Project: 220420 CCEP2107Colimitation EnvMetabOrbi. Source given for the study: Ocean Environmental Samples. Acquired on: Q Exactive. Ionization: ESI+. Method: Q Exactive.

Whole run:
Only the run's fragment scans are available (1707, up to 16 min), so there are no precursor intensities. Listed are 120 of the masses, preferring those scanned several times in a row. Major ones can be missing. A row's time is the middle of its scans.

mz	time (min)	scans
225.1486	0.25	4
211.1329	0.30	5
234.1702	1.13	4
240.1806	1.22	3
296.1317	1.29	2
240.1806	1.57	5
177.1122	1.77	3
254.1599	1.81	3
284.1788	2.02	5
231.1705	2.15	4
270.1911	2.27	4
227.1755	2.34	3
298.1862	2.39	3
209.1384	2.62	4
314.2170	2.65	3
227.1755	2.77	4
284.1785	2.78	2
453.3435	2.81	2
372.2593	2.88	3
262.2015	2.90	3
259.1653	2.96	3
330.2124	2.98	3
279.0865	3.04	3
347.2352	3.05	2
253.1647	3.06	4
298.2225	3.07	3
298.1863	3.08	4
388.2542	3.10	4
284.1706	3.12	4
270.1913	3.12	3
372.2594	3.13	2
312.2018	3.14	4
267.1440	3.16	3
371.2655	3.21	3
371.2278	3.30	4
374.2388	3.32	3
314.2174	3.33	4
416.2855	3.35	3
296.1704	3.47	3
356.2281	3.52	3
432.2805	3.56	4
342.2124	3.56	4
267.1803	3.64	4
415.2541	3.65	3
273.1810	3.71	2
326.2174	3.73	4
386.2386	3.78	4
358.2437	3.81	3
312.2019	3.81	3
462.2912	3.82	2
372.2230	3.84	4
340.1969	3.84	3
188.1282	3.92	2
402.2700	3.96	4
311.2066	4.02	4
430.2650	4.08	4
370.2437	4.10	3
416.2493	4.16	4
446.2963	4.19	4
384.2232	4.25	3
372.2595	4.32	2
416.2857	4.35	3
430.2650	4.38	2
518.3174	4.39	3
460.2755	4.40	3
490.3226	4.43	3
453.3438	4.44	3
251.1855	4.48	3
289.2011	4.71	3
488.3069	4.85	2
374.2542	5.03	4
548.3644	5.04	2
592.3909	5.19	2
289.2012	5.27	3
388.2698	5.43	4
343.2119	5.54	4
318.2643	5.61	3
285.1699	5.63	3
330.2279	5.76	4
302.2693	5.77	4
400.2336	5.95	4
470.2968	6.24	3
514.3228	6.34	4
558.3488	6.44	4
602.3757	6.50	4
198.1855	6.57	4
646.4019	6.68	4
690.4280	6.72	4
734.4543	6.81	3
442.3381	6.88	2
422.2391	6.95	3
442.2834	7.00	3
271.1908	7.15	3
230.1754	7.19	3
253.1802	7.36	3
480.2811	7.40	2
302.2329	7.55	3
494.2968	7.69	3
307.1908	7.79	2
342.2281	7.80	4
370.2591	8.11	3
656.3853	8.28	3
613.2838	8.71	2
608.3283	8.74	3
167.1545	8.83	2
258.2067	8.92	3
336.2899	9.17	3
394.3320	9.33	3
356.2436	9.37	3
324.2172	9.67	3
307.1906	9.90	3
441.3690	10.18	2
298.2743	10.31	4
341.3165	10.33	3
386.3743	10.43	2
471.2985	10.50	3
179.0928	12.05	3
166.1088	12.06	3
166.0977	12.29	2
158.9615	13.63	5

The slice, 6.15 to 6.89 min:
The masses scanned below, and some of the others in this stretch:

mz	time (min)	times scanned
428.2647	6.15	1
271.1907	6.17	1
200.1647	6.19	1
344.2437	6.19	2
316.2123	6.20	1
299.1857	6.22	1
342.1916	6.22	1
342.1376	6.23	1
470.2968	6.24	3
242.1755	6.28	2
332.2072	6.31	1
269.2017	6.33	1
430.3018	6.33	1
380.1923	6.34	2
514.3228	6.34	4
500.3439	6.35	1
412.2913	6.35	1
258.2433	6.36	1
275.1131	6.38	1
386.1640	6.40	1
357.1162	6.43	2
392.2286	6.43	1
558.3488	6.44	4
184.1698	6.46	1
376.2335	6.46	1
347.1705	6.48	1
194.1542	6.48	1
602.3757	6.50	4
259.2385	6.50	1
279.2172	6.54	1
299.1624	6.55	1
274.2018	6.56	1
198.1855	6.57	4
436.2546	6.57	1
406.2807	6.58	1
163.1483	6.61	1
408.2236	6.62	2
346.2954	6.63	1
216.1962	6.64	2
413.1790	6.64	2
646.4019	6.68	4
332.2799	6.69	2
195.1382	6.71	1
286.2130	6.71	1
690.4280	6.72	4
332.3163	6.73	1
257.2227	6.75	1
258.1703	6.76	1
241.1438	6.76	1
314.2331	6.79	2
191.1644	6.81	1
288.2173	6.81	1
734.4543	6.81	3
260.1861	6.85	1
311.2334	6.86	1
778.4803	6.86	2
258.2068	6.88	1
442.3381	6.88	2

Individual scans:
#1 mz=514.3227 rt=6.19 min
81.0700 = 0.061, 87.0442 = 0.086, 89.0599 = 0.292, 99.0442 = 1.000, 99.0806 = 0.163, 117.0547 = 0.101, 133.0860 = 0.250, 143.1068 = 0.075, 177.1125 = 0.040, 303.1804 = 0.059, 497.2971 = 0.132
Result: Likely formula C23H44O11 ([M+NH4]+, ion C23H48NO11+).
Annotated peaks: 81.0700 = C6H9+ | 87.0442 = C4H7O2+ | 89.0599 = C4H9O2+ | 99.0442 = C5H7O2+ | 99.0806 = C6H11O+ | 117.0547 = C5H9O3+ | 143.1068 = C8H15O2+ | 177.1125 = C8H17O4+ | 497.2971 = C23H45O11+ (loss of NH3)

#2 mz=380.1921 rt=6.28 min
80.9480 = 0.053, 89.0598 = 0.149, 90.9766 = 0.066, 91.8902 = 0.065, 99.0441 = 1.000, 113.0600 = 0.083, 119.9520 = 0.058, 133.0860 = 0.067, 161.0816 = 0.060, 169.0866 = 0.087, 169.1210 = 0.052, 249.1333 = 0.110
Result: Ranked ion formulas (unconfirmed): C16H30NO9+, score 0.68. Top candidate: [M+NH4]+ of C16H26O9. Assuming C16H30NO9+: assigned product ions: 249.1333 C11H21O6+, 169.0866 C9H13O3+, 161.0816 C7H13O4+, 113.0600 C6H9O2+, 99.0441 C5H7O2+, 89.0598 C4H9O2+.

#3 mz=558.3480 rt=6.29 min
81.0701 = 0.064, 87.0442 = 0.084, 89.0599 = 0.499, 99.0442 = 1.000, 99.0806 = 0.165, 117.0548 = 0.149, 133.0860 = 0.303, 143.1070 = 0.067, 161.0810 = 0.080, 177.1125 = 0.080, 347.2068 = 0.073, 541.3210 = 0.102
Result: Likely formula C25H48O12 ([M+NH4]+, ion C25H52NO12+).
Annotated peaks: 81.0701 = C6H9+ | 87.0442 = C4H7O2+ | 89.0599 = C4H9O2+ | 99.0442 = C5H7O2+ | 99.0806 = C6H11O+ | 117.0548 = C5H9O3+ | 143.1070 = C8H15O2+ | 161.0810 = C7H13O4+ | 177.1125 = C8H17O4+ | 541.3210 = C25H49O12+ (loss of NH3)

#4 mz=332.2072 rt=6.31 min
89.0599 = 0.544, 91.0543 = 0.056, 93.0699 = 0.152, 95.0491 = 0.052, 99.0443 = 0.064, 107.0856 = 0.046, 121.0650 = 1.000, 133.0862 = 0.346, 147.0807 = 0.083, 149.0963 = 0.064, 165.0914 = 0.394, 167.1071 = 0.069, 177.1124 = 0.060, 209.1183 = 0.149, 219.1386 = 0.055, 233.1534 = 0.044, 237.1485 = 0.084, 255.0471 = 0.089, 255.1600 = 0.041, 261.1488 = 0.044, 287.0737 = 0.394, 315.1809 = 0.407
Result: [M+NH4]+ of C16H26O6, probably 2-[2-[2-[2-(2-phenoxyethoxy)ethoxy]ethoxy]ethoxy]ethanol, OCCOCCOCCOCCOCCOc1ccccc1. Likely class: Phenol ethers.
Annotated peaks: 89.0599 = C4H9O2+ from *CCOCCO | 91.0543 = C7H7+ | 93.0699 = C7H9+ | 95.0491 = C6H7O+ from *Oc1ccccc1 | 99.0443 = C5H7O2+ | 107.0856 = C8H11+ | 121.0650 = C8H9O+ from *CCOc1ccccc1 | 147.0807 = C10H11O+ | 149.0963 = C10H13O+ | 165.0914 = C10H13O2+ from *CCOCCOc1ccccc1 | 167.1071 = C10H15O2+ from *CCOCCOc1ccccc1 | 177.1124 = C8H17O4+ from *CCOCCOCCOCCO | 219.1386 = C14H19O2+ | 233.1534 = C15H21O2+ | 237.1485 = C14H21O3+ | 255.1600 = C14H23O4+ from *CCOCCOCCOCCOc1ccccc1 | 261.1488 = C16H21O3+ | 315.1809 = C16H27O6+ (loss of NH3)
Structure candidates for C16H26O6 [M+NH4]+, most likely first: 2-[2-[2-[2-(2-phenoxyethoxy)ethoxy]ethoxy]ethoxy]ethanol, OCCOCCOCCOCCOCCOc1ccccc1 (0.74) | something else (0.26)

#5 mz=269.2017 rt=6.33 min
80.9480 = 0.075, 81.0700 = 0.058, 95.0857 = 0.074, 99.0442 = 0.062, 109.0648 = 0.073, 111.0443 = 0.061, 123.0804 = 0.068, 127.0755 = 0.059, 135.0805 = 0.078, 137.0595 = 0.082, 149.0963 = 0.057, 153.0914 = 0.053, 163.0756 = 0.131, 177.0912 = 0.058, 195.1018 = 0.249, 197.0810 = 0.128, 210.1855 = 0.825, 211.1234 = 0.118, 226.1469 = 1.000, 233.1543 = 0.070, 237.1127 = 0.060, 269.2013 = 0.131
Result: Tentative composition C18H25N2+.

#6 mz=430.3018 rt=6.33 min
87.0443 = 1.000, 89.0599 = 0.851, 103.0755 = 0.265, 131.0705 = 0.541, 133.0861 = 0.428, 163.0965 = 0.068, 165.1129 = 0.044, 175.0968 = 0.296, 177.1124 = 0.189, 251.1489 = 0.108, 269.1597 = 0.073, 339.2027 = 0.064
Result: Likely formula C19H40O9 ([M+NH4]+, ion C19H44NO9+). Likely class: Organooxygen compounds.
Annotated peaks: 87.0443 = C4H7O2+ | 89.0599 = C4H9O2+ | 103.0755 = C5H11O2+ | 131.0705 = C6H11O3+ | 163.0965 = C7H15O4+ | 165.1129 = C7H17O4+ | 175.0968 = C8H15O4+ | 177.1124 = C8H17O4+ | 269.1597 = C11H25O7+ (loss of C8H19NO2)
Structure candidates for C19H40O9 [M+NH4]+, most likely first: CC(CO)OCC(C)OCC(C)OCCOCCOCCOCCOCCO (in silico) (0.15) | CCCOCCOCCOCCOCCOCCOCCOCCOCCO (0.07) | CC(C)OCCOCCOCCOCCOCCOCCOCCOCCO (0.04) | CC(O)COC(C)COC(C)COCCOCCOCCOCCOCCO (in silico) (0.03) | something else (0.71)

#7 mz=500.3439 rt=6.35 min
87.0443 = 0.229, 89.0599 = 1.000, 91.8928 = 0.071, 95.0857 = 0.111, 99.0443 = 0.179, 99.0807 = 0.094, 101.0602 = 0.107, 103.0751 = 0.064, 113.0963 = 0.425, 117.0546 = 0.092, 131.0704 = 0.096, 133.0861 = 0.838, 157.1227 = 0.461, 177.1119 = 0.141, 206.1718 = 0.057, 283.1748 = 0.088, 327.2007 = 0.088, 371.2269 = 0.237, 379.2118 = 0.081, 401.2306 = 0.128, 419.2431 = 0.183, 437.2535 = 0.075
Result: Tentative composition C23H50NO10+.
Annotated peaks: 87.0443 = C4H7O2+ | 89.0599 = C4H9O2+ | 95.0857 = C7H11+ | 99.0443 = C5H7O2+ | 99.0807 = C6H11O+ | 101.0602 = C5H9O2+ | 103.0751 = C5H11O2+ | 113.0963 = C7H13O+ | 117.0546 = C5H9O3+ | 131.0704 = C6H11O3+ | 157.1227 = C9H17O2+ | 177.1119 = C8H17O4+ | 283.1748 = C12H27O7+ | 327.2007 = C14H31O8+ (loss of C9H19NO2) | 371.2269 = C16H35O9+ (loss of C7H15NO)

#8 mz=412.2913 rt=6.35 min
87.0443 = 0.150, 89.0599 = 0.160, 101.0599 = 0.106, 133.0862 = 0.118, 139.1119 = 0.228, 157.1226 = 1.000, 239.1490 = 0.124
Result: Likely formula C19H38O8 ([M+NH4]+, ion C19H42NO8+).
Annotated peaks: 87.0443 = C4H7O2+ | 89.0599 = C4H9O2+ | 101.0599 = C5H9O2+ | 139.1119 = C9H15O+ | 157.1226 = C9H17O2+ | 239.1490 = C10H23O6+ (loss of C9H19NO2)

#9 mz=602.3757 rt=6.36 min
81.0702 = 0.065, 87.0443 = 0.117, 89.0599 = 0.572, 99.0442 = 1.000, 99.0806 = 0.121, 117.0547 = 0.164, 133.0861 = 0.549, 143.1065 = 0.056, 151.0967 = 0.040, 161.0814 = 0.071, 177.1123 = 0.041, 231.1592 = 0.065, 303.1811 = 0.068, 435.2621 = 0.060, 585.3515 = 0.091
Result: Likely formula C27H52O13 ([M+NH4]+, ion C27H56NO13+).
Annotated peaks: 81.0702 = C6H9+ | 87.0443 = C4H7O2+ | 89.0599 = C4H9O2+ | 99.0442 = C5H7O2+ | 99.0806 = C6H11O+ | 117.0547 = C5H9O3+ | 143.1065 = C8H15O2+ | 151.0967 = C6H15O4+ | 161.0814 = C7H13O4+ | 177.1123 = C8H17O4+ | 231.1592 = C12H23O4+ | 303.1811 = C15H27O6+

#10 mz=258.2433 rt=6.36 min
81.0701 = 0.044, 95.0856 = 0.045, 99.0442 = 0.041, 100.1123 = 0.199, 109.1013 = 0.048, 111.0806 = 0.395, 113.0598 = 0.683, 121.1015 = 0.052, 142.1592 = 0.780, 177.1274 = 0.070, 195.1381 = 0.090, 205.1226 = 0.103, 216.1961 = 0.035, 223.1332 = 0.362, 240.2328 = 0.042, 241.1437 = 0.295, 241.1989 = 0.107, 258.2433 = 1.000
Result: Tentative composition C15H32NO2+.
Annotated peaks: 81.0701 = C6H9+ | 95.0856 = C7H11+ | 99.0442 = C5H7O2+ | 100.1123 = C6H14N+ (loss of C9H18O2) | 109.1013 = C8H13+ | 111.0806 = C7H11O+ | 113.0598 = C6H9O2+ | 121.1015 = C9H13+ | 142.1592 = C9H20N+ (loss of C6H12O2) | 216.1961 = C12H26NO2+ (loss of C3H6) | 240.2328 = C15H30NO+ (loss of H2O) | 258.2433 = C15H32NO2+ precursor

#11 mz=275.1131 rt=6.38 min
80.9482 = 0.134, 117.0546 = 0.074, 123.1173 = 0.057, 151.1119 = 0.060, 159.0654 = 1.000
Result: Tentative composition C12H19O7+.
Annotated peaks: 117.0546 = C5H9O3+ (loss of C7H10O4) | 123.1173 = C9H15+ (loss of C3H4O7) | 151.1119 = C10H15O+ (loss of C2H4O6) | 159.0654 = C7H11O4+ (loss of C5H8O3)
Structure candidates for C12H18O7 [M+H]+, most likely first: 2,3-diacetyloxypropyl 4-oxopentanoate, CC(=O)CCC(=O)OCC(COC(C)=O)OC(C)=O (0.21) | CC(=O)CCC(=O)OC(COC(C)=O)COC(C)=O (in silico) (0.06) | something else (0.73)

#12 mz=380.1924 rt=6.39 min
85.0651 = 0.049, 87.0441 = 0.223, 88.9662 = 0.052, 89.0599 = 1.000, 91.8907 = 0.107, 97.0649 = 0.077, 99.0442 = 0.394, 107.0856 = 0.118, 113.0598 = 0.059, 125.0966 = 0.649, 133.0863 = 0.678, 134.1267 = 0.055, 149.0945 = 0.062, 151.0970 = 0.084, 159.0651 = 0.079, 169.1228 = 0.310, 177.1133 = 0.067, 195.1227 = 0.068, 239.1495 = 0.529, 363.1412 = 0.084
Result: Ranked ion formulas (unconfirmed): C16H30NO9+, score 0.62. Top candidate: [M+NH4]+ of C16H26O9. Assuming C16H30NO9+: peaks explained: 239.1495 C10H23O6+, 195.1227 C8H19O5+, 169.1228 C10H17O2+, 159.0651 C7H11O4+, 151.0970 C6H15O4+, 125.0966 C8H13O+, 113.0598 C6H9O2+, 107.0856 C8H11+, 99.0442 C5H7O2+, 97.0649 C6H9O+, 89.0599 C4H9O2+, 87.0441 C4H7O2+, 85.0651 C5H9O+.

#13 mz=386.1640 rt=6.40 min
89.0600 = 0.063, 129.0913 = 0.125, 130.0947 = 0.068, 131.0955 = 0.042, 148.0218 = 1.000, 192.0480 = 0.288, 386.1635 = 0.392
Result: Ranked ion formulas (unconfirmed): C18H28NO6S+, score 0.60. Top candidate: [M+H]+ of C18H27NO6S. Assuming C18H28NO6S+: fragment formulas: 192.0480 C10H10NOS+, 148.0218 C8H6NS+, 129.0913 C7H13O2+, 89.0600 C4H9O2+.

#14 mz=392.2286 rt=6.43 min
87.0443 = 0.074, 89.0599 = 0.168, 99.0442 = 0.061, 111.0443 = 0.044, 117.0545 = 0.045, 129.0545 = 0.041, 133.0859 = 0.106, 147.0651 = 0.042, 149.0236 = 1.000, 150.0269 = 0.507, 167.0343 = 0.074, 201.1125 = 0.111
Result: Fragments with one fitting formula: 99.0442 C5H7O2+, 89.0599 C4H9O2+, 87.0443 C4H7O2+. Commonly read as 89.0599 (polyethylene glycol unit), though other structures fit.

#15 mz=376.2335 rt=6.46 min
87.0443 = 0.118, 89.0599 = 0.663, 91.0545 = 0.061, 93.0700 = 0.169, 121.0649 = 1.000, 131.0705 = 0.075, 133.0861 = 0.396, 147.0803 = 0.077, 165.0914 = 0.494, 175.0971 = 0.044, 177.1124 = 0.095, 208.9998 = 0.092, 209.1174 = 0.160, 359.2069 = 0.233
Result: [M+NH4]+ of C18H30O7, probably OCCOCCOCCOCCOCCOCCOc1ccccc1. Likely class: Phenol ethers.
Annotated peaks: 87.0443 = C4H7O2+ | 89.0599 = C4H9O2+ from *CCOCCO | 91.0545 = C7H7+ | 93.0700 = C7H9+ | 121.0649 = C8H9O+ from *CCOc1ccccc1 | 131.0705 = C6H11O3+ | 147.0803 = C10H11O+ | 165.0914 = C10H13O2+ from *CCOCCOc1ccccc1 | 175.0971 = C8H15O4+ | 177.1124 = C8H17O4+ from *CCOCCOCCOCCO | 359.2069 = C18H31O7+ (loss of NH3)
Structure candidates for C18H30O7 [M+NH4]+, most likely first: OCCOCCOCCOCCOCCOCCOc1ccccc1 (0.77) | something else (0.23)

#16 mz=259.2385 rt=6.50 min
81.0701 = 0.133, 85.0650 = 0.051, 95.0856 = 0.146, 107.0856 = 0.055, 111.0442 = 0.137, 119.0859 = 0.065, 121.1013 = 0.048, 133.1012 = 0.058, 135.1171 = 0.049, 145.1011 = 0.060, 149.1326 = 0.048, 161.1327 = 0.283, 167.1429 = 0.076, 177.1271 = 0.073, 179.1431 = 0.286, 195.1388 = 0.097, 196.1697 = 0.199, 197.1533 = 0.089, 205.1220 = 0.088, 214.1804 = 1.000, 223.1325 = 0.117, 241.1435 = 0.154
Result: Ranked ion formulas (unconfirmed): C14H31N2O2+, score 0.09. Mass differences fit C2H7N to 214.1804. Fragments with one fitting formula: 95.0856 C7H11+, 85.0650 C5H9O+, 81.0701 C6H9+.

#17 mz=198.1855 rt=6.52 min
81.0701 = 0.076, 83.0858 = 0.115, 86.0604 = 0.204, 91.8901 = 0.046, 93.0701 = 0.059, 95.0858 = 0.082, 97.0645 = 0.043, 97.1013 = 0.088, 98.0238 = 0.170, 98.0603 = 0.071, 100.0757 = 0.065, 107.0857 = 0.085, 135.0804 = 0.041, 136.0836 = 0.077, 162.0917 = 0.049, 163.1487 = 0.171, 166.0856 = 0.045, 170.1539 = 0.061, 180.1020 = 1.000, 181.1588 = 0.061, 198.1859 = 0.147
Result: Tentative composition C12H24NO+.

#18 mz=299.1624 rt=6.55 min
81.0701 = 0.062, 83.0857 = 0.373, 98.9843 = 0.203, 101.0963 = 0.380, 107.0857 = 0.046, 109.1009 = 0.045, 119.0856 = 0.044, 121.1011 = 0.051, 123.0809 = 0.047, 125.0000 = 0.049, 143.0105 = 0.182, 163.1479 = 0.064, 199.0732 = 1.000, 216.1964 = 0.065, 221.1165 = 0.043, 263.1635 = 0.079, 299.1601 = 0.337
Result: [M+H]+ of C12H27O6P; best candidate, uncertain: Bis(2-butoxyethyl) hydrogen phosphate, CCCCOCCOP(=O)(O)OCCOCCCC. Likely class: Organic phosphoric acids and derivatives.
Annotated peaks: 81.0701 = C6H9+ | 83.0857 = C6H11+ | 98.9843 = H4O4P+ | 101.0963 = C6H13O+ (loss of C6H15O5P) | 107.0857 = C8H11+ | 109.1009 = C8H13+ | 119.0856 = C9H11+ | 121.1011 = C9H13+ | 123.0809 = C8H11O+ | 125.0000 = C2H6O4P+ (loss of C10H22O2) | 143.0105 = C2H8O5P+ (loss of C10H20O) | 163.1479 = C12H19+ | 199.0732 = C6H16O5P+ (loss of C6H12O) | 299.1601 = C12H28O6P+ precursor
Structure candidates for C12H27O6P [M+H]+, most likely first: Bis(2-butoxyethyl) hydrogen phosphate, CCCCOCCOP(=O)(O)OCCOCCCC (0.58) | something else (0.42)

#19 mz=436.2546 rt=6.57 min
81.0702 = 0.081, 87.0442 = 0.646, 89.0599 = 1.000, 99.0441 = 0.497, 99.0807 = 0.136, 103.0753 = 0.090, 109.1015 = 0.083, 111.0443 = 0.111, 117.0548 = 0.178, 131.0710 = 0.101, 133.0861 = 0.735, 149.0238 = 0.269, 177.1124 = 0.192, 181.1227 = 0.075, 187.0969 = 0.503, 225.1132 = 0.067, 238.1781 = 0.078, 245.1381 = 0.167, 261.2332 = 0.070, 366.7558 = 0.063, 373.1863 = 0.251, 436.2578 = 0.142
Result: Tentative composition C20H38NO9+.
Annotated peaks: 81.0702 = C6H9+ | 87.0442 = C4H7O2+ | 89.0599 = C4H9O2+ | 99.0441 = C5H7O2+ | 99.0807 = C6H11O+ | 103.0753 = C5H11O2+ | 109.1015 = C8H13+ | 111.0443 = C6H7O2+ | 117.0548 = C5H9O3+ | 131.0710 = C6H11O3+ | 149.0238 = C8H5O3+ | 177.1124 = C8H17O4+ | 181.1227 = C11H17O2+ | 187.0969 = C9H15O4+ | 225.1132 = C12H17O4+ | 245.1381 = C12H21O5+ (loss of C8H17NO4) | 373.1863 = C18H29O8+ | 436.2578 = C20H38NO9+ precursor

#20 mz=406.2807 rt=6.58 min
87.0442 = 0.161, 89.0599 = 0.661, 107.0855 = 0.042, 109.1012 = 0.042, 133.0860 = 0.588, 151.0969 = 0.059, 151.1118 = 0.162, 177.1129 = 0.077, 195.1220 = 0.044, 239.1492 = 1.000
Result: Likely formula C20H36O7 ([M+NH4]+, ion C20H40NO7+).
Annotated peaks: 87.0442 = C4H7O2+ | 89.0599 = C4H9O2+ | 107.0855 = C8H11+ | 109.1012 = C8H13+ | 151.0969 = C6H15O4+ | 151.1118 = C10H15O+ | 177.1129 = C8H17O4+ | 195.1220 = C8H19O5+ | 239.1492 = C10H23O6+ (loss of C10H17NO)

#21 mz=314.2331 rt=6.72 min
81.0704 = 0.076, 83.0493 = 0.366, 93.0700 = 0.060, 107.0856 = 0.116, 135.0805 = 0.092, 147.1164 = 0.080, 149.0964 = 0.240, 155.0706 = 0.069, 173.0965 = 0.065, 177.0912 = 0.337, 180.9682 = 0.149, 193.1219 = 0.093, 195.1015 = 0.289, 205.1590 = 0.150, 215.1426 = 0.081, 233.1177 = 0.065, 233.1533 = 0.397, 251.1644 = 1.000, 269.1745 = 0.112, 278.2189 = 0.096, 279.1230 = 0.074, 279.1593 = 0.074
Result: Likely formula C17H28O4 ([M+NH4]+, ion C17H32NO4+).
Annotated peaks: 81.0704 = C6H9+ | 83.0493 = C5H7O+ | 93.0700 = C7H9+ | 107.0856 = C8H11+ | 135.0805 = C9H11O+ | 147.1164 = C11H15+ | 149.0964 = C10H13O+ | 155.0706 = C8H11O3+ (loss of C9H21NO) | 205.1590 = C14H21O+ | 215.1426 = C15H19O+ | 233.1533 = C15H21O2+ | 251.1644 = C15H23O3+ | 269.1745 = C15H25O4+ (loss of C2H7N)

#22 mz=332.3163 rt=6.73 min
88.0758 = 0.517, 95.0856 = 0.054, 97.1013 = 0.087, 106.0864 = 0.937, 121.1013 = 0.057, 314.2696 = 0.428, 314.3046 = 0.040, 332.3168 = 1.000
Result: Tentative composition C19H42NO3+.
Annotated peaks: 88.0758 = C4H10NO+ | 95.0856 = C7H11+ | 97.1013 = C7H13+ | 106.0864 = C4H12NO2+ | 121.1013 = C9H13+ | 332.3168 = C19H42NO3+ precursor

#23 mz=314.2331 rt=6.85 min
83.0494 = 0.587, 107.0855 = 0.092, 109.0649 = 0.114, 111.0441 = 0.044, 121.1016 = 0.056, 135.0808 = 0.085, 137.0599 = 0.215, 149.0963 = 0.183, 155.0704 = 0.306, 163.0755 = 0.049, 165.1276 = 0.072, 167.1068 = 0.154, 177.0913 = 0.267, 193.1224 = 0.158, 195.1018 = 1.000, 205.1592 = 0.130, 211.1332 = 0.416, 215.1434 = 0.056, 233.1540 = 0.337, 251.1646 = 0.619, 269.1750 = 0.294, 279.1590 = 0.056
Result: Likely formula C17H28O4 ([M+NH4]+, ion C17H32NO4+).
Annotated peaks: 83.0494 = C5H7O+ | 107.0855 = C8H11+ | 109.0649 = C7H9O+ | 111.0441 = C6H7O2+ | 121.1016 = C9H13+ (loss of C8H19NO4) | 135.0808 = C9H11O+ | 137.0599 = C8H9O2+ | 149.0963 = C10H13O+ | 155.0704 = C8H11O3+ (loss of C9H21NO) | 163.0755 = C10H11O2+ | 165.1276 = C11H17O+ (loss of C6H15NO3) | 167.1068 = C10H15O2+ (loss of C7H17NO2) | 205.1592 = C14H21O+ | 211.1332 = C12H19O3+ (loss of C5H13NO) | 215.1434 = C15H19O+ | 233.1540 = C15H21O2+ | 251.1646 = C15H23O3+ | 269.1750 = C15H25O4+ (loss of C2H7N)

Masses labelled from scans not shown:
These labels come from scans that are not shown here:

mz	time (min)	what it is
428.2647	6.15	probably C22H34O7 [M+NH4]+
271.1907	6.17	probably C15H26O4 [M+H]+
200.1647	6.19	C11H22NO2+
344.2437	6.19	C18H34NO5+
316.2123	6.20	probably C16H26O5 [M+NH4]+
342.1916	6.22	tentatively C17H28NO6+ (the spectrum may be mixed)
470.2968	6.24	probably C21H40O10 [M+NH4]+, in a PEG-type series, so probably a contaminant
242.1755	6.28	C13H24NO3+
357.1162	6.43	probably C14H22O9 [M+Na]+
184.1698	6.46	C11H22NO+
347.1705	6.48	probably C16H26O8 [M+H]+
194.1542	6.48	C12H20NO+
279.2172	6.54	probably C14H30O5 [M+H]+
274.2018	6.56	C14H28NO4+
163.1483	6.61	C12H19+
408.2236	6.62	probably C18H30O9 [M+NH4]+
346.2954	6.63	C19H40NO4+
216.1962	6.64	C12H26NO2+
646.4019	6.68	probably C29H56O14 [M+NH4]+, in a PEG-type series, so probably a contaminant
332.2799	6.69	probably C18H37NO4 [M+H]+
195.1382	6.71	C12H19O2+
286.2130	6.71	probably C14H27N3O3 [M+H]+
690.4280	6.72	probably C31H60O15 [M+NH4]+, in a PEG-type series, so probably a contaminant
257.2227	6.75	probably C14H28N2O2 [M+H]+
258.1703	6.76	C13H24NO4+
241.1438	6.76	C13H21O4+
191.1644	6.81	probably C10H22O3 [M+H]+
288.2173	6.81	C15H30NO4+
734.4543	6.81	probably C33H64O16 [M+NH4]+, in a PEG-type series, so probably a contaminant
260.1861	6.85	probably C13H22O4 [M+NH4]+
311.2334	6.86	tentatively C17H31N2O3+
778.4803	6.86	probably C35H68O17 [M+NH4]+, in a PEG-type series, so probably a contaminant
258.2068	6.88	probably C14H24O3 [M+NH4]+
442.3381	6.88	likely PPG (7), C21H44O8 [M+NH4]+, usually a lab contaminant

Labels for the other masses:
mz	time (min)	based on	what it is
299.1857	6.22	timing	probably [M+H]+ of the molecule that gives 316.2123 (C16H26O5)
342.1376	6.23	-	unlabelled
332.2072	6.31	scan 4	likely 2-[2-[2-[2-(2-phenoxyethoxy)ethoxy]ethoxy]ethoxy]ethanol, C16H26O6 [M+NH4]+, usually a lab contaminant
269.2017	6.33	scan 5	tentatively C18H25N2+
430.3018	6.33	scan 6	probably C19H40O9 [M+NH4]+
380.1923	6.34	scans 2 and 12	unlabelled
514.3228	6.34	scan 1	probably C23H44O11 [M+NH4]+, in a PEG-type series, so probably a contaminant
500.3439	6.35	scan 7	tentatively C23H50NO10+
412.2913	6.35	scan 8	probably C19H38O8 [M+NH4]+
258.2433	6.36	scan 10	tentatively C15H32NO2+
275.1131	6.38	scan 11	tentatively C12H19O7+
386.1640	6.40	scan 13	unlabelled
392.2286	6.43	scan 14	unlabelled
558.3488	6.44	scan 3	probably C25H48O12 [M+NH4]+, in a PEG-type series, so probably a contaminant
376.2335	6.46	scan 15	likely OCCOCCOCCOCCOCCOCCOc1ccccc1, C18H30O7 [M+NH4]+, usually a lab contaminant
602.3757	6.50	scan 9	probably C27H52O13 [M+NH4]+, in a PEG-type series, so probably a contaminant
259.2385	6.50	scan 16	unlabelled
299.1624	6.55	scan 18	tentatively Bis(2-butoxyethyl) hydrogen phosphate, C12H27O6P [M+H]+, usually a lab contaminant
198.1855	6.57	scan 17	tentatively C12H24NO+
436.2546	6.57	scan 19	tentatively C20H38NO9+
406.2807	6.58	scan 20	probably C20H36O7 [M+NH4]+
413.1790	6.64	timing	probably [M+Na]+ of the molecule that gives 408.2236 (C18H30O9)
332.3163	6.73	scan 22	tentatively C19H42NO3+
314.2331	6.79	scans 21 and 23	probably C17H28O4 [M+NH4]+

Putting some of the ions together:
- At 6.20 min, 2 masses probably come from one molecule, C16H26O5: 316.2123 [M+NH4]+ and 299.1857 [M+H]+.
- At 6.62 min, 2 masses probably come from one molecule, C18H30O9: 408.2236 [M+NH4]+ and 413.1790 [M+Na]+.